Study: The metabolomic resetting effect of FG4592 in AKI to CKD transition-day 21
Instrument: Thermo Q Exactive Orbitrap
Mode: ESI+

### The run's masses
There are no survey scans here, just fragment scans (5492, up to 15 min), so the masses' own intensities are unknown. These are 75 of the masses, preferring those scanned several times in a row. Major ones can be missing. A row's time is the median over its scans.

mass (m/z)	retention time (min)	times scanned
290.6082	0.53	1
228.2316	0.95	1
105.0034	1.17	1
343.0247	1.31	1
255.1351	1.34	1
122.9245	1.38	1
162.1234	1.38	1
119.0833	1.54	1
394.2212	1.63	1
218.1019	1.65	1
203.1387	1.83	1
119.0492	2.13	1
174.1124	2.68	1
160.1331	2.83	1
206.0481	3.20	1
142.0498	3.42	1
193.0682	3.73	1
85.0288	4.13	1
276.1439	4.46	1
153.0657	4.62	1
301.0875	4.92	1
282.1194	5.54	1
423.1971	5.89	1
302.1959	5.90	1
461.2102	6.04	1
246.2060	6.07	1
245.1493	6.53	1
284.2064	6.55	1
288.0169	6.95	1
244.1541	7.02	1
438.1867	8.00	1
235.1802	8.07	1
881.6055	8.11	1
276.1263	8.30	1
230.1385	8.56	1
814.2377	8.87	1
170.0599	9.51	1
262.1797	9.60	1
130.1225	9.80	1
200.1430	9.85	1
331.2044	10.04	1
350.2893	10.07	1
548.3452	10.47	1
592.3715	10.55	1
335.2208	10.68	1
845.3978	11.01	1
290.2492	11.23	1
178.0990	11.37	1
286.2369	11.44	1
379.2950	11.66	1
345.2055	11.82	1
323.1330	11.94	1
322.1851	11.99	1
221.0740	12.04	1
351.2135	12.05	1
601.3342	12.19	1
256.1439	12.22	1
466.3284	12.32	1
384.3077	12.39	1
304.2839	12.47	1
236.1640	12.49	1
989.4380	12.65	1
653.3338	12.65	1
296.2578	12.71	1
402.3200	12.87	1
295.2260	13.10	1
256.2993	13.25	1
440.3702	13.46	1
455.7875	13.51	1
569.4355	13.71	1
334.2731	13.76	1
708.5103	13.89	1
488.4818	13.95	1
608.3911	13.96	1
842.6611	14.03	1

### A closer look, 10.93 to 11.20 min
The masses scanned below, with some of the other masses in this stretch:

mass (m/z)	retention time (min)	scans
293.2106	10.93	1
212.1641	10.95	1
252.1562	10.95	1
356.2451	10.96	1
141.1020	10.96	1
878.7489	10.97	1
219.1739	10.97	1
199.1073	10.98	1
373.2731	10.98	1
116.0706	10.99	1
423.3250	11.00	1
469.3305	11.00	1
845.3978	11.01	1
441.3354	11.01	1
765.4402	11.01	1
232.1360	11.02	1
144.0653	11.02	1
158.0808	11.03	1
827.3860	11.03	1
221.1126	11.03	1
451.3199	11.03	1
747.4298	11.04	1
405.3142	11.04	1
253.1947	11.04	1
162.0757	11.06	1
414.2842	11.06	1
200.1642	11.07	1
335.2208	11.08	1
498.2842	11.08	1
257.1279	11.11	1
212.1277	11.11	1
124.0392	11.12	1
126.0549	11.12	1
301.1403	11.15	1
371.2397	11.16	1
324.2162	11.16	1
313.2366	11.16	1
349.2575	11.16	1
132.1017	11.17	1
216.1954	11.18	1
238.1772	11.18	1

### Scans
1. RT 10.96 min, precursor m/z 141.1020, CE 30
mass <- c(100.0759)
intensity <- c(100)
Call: Ion formula C7H13N2O+; adduct and structure open. Estimated probability 1.00.
Peak formulas, by exact mass:
100.0759: C5H10NO+

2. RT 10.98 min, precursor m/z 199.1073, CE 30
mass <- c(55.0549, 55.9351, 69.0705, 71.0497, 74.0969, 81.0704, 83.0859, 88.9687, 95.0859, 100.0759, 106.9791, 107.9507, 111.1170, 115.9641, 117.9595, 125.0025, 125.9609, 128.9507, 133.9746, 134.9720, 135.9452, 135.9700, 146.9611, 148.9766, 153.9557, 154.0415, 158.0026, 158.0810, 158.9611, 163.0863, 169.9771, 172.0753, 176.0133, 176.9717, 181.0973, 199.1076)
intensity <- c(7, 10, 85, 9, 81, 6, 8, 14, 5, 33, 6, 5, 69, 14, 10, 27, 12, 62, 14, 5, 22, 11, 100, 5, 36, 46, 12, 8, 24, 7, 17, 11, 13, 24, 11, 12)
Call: Ion formula C9H15N2O3+; adduct and structure open. Some main peaks are unassigned, so the spectrum may be mixed. The spectrum may be mixed.

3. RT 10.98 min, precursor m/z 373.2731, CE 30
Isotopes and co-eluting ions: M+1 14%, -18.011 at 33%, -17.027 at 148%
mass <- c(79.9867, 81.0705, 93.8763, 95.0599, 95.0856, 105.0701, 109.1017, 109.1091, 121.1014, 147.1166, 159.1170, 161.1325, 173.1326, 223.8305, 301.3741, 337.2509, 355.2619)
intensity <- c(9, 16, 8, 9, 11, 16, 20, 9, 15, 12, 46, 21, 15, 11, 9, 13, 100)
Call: Ion formula C24H37O3+; adduct and structure open. Estimated probability 0.99. Class: Steroids and steroid derivatives.
Peak formulas, by exact mass:
81.0705: C6H9+
95.0856: C7H11+
105.0701: C8H9+
109.1017: C8H13+
121.1014: C9H13+
147.1166: C11H15+
159.1170: C12H15+
161.1325: C12H17+
173.1326: C13H17+
Ranked candidates for C24H38O4 [M+H-H2O]+:
3a,7k-chenodeoxy-cholic-acid, CC(CCC(=O)O)C1CCC2C3C(=O)CC4CC(O)CCC4(C)C3CCC12C: 0.21
3beta,7beta-Dihydroxychol-5-en-24-oic Acid, CC(CCC(=O)O)C1CCC2C3C(O)C=C4CC(O)CCC4(C)C3CCC12C: 0.03
none of these: 0.76

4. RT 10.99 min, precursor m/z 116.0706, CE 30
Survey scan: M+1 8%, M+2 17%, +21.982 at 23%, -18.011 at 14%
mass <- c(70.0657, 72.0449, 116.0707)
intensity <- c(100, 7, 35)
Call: Ion formula C5H10NO2+; adduct and structure open. Estimated probability 1.00. Class: Carboxylic acids and derivatives.
Peak formulas, by exact mass:
70.0657: C4H8N+
72.0449: C3H6NO+
116.0707: C5H10NO2+ precursor

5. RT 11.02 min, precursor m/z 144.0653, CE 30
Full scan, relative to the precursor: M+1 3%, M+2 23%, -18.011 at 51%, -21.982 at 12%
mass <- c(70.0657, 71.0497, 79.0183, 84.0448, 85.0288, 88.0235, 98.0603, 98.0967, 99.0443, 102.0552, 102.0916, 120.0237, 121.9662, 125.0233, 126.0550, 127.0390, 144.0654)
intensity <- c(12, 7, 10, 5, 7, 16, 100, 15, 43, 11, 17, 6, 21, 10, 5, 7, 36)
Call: Ion formula C6H10NO3+; adduct and structure open. Estimated probability 0.98.
Peak formulas, by exact mass:
70.0657: C4H8N+
71.0497: C4H7O+
79.0183: C5H3O+
84.0448: C4H6NO+
85.0288: C4H5O2+
98.0603: C5H8NO+
99.0443: C5H7O2+
102.0552: C4H8NO2+
126.0550: C6H8NO2+
127.0390: C6H7O3+
144.0654: C6H10NO3+ precursor

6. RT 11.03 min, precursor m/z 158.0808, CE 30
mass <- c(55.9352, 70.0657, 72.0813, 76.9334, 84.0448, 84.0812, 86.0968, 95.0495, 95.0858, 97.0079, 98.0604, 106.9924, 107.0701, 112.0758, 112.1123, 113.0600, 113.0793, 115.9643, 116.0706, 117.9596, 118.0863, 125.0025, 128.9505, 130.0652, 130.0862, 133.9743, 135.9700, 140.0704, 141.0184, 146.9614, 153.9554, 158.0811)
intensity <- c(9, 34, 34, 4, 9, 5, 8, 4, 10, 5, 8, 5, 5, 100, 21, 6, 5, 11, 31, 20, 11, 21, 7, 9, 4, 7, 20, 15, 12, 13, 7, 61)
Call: Ion formula C7H12NO3+; adduct and structure open. Estimated probability 1.00. Class: Carboxylic acids and derivatives.
Peak formulas, by exact mass:
70.0657: C4H8N+
72.0813: C4H10N+
84.0448: C4H6NO+
84.0812: C5H10N+
86.0968: C5H12N+
95.0495: C6H7O+
98.0604: C5H8NO+
112.0758: C6H10NO+
113.0600: C6H9O2+
116.0706: C5H10NO2+
130.0862: C6H12NO2+
140.0704: C7H10NO2+
158.0811: C7H12NO3+ precursor
Ranked candidates for C7H11NO3 [M+H]+:
N-acetylproline, CC(=O)N1CCCC1C(=O)O: 0.10
none of these: 0.90

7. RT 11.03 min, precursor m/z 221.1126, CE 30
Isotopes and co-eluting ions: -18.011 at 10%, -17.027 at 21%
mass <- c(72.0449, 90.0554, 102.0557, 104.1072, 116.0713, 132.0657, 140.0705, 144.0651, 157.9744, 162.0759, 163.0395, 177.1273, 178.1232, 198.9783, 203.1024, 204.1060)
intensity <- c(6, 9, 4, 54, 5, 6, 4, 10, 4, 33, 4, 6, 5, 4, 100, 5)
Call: Ion C8H17N2O5+, likely [M+H]+ of C8H16N2O5; structure open. Estimated probability 0.85.
Peak formulas, by exact mass:
72.0449: C3H6NO+
90.0554: C3H8NO2+
102.0557: C4H8NO2+
104.1072: C5H14NO+
116.0713: C5H10NO2+
132.0657: C5H10NO3+
140.0705: C7H10NO2+
144.0651: C6H10NO3+
162.0759: C6H12NO4+
203.1024: C8H15N2O4+
Ranked candidates for C8H16N2O5 [M+H]+:
5-amino-2-(2,3-dihydroxypropylamino)-5-oxopentanoic acid, NC(=O)CCC(NCC(O)CO)C(=O)O: 0.08
CC(NC(CCC(N)=O)C(=O)O)C(O)O: 0.06
none of these: 0.86

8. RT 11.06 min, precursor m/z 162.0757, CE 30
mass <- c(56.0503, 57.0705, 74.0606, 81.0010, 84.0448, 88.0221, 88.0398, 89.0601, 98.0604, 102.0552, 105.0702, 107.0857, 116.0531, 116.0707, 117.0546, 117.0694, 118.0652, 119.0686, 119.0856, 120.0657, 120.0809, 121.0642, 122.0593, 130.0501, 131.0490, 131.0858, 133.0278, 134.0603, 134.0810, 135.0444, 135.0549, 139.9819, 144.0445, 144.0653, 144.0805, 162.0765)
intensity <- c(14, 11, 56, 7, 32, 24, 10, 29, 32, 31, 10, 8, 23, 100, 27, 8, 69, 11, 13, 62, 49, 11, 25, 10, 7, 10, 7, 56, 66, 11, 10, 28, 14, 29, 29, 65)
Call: Ion C6H12NO4+, likely [M+H]+ of C6H11NO4; structure open. Estimated probability 0.94. Class: Carboxylic acids and derivatives.
Peak formulas, by exact mass:
56.0503: C3H6N+
57.0705: C4H9+
74.0606: C3H8NO+
84.0448: C4H6NO+
88.0398: C3H6NO2+
89.0601: C4H9O2+
98.0604: C5H8NO+
102.0552: C4H8NO2+
116.0707: C5H10NO2+
117.0546: C5H9O3+
120.0657: C4H10NO3+
130.0501: C5H8NO3+
134.0810: C5H12NO3+
144.0653: C6H10NO3+
162.0765: C6H12NO4+ precursor

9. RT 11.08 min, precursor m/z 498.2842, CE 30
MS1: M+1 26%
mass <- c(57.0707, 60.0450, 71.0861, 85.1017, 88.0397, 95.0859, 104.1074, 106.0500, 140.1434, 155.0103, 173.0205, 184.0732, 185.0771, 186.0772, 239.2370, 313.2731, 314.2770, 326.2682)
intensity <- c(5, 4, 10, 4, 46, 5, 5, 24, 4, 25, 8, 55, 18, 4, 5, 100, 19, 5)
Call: Ion formula C22H45NO9P+; adduct and structure open. Estimated probability 0.95. Class: Glycerophospholipids.
Peak formulas, by exact mass:
57.0707: C4H9+
60.0450: C2H6NO+
71.0861: C5H11+
85.1017: C6H13+
88.0397: C3H6NO2+
95.0859: C7H11+
104.1074: C5H14NO+
106.0500: C3H8NO3+
140.1434: C9H18N+
155.0103: C3H8O5P+
173.0205: C3H10O6P+
184.0732: C5H15NO4P+
239.2370: C16H31O+

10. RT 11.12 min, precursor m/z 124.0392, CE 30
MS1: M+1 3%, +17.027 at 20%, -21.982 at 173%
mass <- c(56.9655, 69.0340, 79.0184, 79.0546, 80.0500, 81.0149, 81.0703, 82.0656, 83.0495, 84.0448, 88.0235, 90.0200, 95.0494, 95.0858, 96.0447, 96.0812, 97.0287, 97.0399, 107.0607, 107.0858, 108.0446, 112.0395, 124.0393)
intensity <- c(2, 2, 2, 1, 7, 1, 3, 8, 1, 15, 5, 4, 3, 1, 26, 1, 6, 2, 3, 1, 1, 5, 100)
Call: Ion formula C6H6NO2+; adduct and structure open. Estimated probability 1.00.
Peak formulas, by exact mass:
69.0340: C4H5O+
79.0184: C5H3O+
80.0500: C5H6N+
96.0447: C5H6NO+
97.0287: C5H5O2+
124.0393: C6H6NO2+ precursor

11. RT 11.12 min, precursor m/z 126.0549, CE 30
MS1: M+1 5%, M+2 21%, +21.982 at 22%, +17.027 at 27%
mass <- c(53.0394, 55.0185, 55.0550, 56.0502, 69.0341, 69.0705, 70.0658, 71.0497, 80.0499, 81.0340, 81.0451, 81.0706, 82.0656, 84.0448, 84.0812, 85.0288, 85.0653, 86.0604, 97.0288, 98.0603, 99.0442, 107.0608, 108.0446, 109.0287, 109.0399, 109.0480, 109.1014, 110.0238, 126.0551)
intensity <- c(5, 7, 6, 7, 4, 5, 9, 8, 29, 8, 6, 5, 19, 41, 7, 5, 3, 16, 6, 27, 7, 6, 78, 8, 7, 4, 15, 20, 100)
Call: Ion formula C6H8NO2+; adduct and structure open. Estimated probability 1.00.
Peak formulas, by exact mass:
53.0394: C4H5+
55.0185: C3H3O+
55.0550: C4H7+
56.0502: C3H6N+
69.0341: C4H5O+
70.0658: C4H8N+
71.0497: C4H7O+
80.0499: C5H6N+
81.0340: C5H5O+
82.0656: C5H8N+
84.0448: C4H6NO+
85.0288: C4H5O2+
97.0288: C5H5O2+
98.0603: C5H8NO+
99.0442: C5H7O2+
108.0446: C6H6NO+
109.0287: C6H5O2+
110.0238: C5H4NO2+
126.0551: C6H8NO2+ precursor

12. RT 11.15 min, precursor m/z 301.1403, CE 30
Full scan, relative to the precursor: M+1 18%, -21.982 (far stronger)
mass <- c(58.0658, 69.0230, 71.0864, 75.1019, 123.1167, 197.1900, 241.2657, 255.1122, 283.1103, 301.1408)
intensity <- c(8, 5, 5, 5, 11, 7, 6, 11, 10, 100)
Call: Ion formula C16H22NaO4+; adduct and structure open. A better scan would help confirm this.

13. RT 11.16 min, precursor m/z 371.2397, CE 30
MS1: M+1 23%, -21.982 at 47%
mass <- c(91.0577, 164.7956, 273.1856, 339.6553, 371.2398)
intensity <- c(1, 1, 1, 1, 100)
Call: Ion formula C18H36NaO6+; adduct and structure open. This ion alone may not settle the call.

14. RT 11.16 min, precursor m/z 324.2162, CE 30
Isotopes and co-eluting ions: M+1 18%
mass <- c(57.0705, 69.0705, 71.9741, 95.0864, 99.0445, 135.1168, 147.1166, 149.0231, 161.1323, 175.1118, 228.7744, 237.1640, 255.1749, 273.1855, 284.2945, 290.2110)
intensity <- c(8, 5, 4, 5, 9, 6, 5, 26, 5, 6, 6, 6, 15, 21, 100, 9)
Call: Best ion formula, uncertain: C18H30NO4+. Some main peaks are unassigned, so the spectrum may be mixed.

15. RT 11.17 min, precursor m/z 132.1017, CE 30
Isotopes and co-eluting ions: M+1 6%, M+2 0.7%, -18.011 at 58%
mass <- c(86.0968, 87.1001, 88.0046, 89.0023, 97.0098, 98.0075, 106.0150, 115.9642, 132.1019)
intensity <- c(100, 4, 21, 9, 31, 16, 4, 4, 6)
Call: Ion C6H14NO2+, likely [M+H]+ of C6H13NO2; structure open. Estimated probability 0.98. Class: Carboxylic acids and derivatives.
Peak formulas, by exact mass:
86.0968: C5H12N+
132.1019: C6H14NO2+ precursor
Ranked candidates for C6H13NO2 [M+H]+:
Leucine, CC(C)CC(N)C(=O)O: 0.13
Isoleucine, CCC(C)C(N)C(=O)O: 0.06
Norleucine, CCCCC(N)C(=O)O: 0.04
none of these: 0.77

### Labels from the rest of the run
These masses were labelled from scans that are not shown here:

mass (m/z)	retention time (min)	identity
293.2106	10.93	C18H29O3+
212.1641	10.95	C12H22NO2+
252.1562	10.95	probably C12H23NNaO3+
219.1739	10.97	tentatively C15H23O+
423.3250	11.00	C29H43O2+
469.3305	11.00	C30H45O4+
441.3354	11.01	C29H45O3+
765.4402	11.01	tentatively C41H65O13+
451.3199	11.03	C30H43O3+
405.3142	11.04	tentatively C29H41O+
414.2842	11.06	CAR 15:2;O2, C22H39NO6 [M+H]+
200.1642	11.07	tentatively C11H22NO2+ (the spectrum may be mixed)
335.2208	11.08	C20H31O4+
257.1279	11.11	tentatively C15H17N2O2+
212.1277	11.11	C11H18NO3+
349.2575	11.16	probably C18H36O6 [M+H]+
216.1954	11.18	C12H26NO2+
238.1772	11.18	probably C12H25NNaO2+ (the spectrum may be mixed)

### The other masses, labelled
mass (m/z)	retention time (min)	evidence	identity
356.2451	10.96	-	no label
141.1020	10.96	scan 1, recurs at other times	C7H13N2O+ (perhaps background, or a peak's tail)
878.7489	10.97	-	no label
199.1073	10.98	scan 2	probably C9H15N2O3+ (the spectrum may be mixed)
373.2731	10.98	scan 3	C24H37O3+
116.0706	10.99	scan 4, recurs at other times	C5H10NO2+ (perhaps background, or a peak's tail)
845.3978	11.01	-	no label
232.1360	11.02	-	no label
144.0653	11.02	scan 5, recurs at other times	C6H10NO3+ (perhaps background, or a peak's tail)
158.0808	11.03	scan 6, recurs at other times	C7H12NO3+ (perhaps background, or a peak's tail)
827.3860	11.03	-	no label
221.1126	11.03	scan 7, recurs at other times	probably C8H16N2O5 [M+H]+ (perhaps background, or a peak's tail)
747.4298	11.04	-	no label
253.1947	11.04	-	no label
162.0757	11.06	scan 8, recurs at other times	probably C6H11NO4 [M+H]+ (perhaps background, or a peak's tail)
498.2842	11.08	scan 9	C22H45NO9P+
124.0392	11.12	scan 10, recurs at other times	C6H6NO2+ (perhaps background, or a peak's tail)
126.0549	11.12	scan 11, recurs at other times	C6H8NO2+ (perhaps background, or a peak's tail)
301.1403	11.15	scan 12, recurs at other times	probably C16H22NaO4+ (perhaps background, or a peak's tail)
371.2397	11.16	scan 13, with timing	probably [M+Na]+ of the molecule that gives 349.2575 (C18H36O6)
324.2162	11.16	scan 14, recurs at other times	tentatively C18H30NO4+ (the spectrum may be mixed) (perhaps background, or a peak's tail)
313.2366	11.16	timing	probably [M+H-2H2O]+ of the molecule that gives 349.2575 (C18H36O6)
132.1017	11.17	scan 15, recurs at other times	probably C6H13NO2 [M+H]+ (perhaps background, or a peak's tail)

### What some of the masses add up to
- At 11.16 min, 3 masses probably come from one molecule, C18H36O6: 349.2575 [M+H]+, 371.2397 [M+Na]+ and 313.2366 [M+H-2H2O]+.